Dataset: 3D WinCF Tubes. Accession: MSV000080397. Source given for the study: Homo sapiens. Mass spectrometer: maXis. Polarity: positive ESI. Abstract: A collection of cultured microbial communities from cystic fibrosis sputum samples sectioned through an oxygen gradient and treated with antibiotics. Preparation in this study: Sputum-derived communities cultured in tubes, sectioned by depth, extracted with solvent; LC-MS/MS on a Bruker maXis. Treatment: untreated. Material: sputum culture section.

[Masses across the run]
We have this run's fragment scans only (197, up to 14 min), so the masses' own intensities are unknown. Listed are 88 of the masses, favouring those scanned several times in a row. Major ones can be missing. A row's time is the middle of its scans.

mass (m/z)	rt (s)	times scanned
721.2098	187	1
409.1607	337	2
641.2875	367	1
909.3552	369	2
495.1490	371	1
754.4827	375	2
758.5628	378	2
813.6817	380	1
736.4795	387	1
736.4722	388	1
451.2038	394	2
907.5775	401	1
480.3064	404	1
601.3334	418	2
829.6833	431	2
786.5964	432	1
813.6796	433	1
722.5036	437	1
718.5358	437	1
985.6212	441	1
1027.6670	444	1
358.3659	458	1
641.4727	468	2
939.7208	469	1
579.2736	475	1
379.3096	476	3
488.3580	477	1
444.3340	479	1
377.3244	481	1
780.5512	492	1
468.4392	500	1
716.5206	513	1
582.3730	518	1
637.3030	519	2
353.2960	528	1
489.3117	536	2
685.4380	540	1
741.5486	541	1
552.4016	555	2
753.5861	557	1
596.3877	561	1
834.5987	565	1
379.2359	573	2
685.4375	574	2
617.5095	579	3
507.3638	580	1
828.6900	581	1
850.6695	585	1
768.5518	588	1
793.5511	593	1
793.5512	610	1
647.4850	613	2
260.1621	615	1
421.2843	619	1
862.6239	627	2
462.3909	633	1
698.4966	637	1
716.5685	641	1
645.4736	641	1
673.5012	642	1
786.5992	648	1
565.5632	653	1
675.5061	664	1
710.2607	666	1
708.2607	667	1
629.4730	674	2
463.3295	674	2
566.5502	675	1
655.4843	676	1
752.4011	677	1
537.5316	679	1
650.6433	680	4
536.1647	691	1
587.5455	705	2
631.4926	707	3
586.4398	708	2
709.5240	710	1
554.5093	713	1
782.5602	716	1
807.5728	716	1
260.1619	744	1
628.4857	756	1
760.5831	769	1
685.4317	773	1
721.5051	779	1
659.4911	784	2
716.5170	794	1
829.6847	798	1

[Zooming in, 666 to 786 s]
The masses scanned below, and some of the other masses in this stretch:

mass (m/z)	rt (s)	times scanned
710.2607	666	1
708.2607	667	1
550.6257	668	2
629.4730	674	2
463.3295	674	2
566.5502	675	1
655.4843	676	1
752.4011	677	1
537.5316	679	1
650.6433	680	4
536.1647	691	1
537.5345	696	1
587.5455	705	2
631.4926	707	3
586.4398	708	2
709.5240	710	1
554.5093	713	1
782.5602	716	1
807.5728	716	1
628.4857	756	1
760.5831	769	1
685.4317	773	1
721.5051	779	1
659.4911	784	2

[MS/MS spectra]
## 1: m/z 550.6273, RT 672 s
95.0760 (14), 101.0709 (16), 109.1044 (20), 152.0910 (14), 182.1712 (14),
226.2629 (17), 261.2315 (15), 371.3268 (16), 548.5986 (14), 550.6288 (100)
Tentative composition C38H80N+. This scan alone may not settle the call. Much of the strong signal is not assigned to this ion.

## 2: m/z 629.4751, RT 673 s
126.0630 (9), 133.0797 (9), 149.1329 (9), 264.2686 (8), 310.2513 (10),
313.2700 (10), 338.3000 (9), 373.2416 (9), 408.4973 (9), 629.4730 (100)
Tentative composition C37H66NaO6+. This ion alone may not settle the call.

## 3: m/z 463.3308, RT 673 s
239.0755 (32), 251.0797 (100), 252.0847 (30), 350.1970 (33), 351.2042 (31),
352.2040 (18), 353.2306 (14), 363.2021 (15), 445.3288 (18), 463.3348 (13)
Tentative composition C30H43N2O2+. (p = 0.54).
Assigned peaks:
m/z 463.3348 precursor
m/z 351.2042 C22H27N2O2+
m/z 251.0797 C15H11N2O2+

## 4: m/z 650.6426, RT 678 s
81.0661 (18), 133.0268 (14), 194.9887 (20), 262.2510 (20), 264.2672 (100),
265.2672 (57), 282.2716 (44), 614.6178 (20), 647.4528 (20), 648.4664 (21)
Tentatively the lipid Cer 42:1;O2 (C42H83NO3, [M+H]+). Much of the strong signal is not assigned to this ion.

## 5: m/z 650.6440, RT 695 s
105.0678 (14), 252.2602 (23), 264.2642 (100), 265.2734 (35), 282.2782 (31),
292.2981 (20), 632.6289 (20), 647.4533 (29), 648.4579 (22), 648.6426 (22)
Tentative composition C42H84NO3+. Much of the strong signal is not assigned to this ion.

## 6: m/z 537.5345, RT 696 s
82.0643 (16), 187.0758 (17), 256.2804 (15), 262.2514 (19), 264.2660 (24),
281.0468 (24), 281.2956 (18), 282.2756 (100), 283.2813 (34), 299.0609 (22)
Tentative composition C34H69N2O2+. This scan alone may not settle the call. Much of the strong signal is not assigned to this ion.

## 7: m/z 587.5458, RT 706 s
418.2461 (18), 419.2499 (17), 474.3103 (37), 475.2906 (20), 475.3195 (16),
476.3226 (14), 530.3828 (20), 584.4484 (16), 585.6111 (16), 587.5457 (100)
Tentative composition C36H72N2NaO2+. This ion alone may not settle the call. Much of the strong signal is not assigned to this ion.

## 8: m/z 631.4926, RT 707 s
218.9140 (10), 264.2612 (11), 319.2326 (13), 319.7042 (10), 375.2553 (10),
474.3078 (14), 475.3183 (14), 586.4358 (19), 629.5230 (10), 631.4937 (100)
Tentative composition C39H67O6+. This scan alone may not settle the call.

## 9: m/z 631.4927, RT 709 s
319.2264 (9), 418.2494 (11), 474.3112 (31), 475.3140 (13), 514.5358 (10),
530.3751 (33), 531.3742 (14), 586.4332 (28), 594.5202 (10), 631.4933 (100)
Tentative composition C39H67O6+. This scan alone may not settle the call. Much of the strong signal is not assigned to this ion.

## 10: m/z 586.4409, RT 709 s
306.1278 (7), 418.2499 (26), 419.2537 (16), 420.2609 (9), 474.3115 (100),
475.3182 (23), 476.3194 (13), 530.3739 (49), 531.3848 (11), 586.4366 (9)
Tentative composition C38H56N3O2+. This scan alone may not settle the call. (p = 0.72).
Assigned peaks:
m/z 586.4366 precursor
m/z 530.3739 C34H48N3O2+ (C4H8 lost)
m/z 474.3115 C30H40N3O2+
m/z 420.2609 C26H34N3O2+
m/z 418.2499 C26H32N3O2+
m/z 306.1278 C23H16N+

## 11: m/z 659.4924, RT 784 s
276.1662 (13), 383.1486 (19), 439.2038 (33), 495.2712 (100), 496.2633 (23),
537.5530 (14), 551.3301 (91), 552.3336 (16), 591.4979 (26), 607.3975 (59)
No confident match or formula.

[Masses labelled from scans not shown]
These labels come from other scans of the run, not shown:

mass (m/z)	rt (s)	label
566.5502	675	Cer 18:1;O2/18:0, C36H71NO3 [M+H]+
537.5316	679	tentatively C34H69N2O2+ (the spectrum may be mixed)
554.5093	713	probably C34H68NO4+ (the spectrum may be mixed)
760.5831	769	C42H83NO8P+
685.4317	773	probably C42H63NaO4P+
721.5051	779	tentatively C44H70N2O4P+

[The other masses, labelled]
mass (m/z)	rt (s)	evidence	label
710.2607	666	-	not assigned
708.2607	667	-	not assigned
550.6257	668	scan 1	tentatively C38H80N+ (the spectrum may be mixed)
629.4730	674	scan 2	tentatively C37H66NaO6+
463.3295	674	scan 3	tentatively C30H43N2O2+
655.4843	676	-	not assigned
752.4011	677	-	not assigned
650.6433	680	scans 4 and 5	tentatively Cer 42:1;O2, C42H83NO3 [M+H]+ (the spectrum may be mixed)
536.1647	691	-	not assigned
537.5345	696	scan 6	tentatively C34H69N2O2+ (the spectrum may be mixed)
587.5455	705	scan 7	tentatively C36H72N2NaO2+ (the spectrum may be mixed)
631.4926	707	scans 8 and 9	tentatively C39H67O6+
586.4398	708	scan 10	tentatively C38H56N3O2+
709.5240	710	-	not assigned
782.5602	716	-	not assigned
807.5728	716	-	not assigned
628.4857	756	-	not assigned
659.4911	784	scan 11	not assigned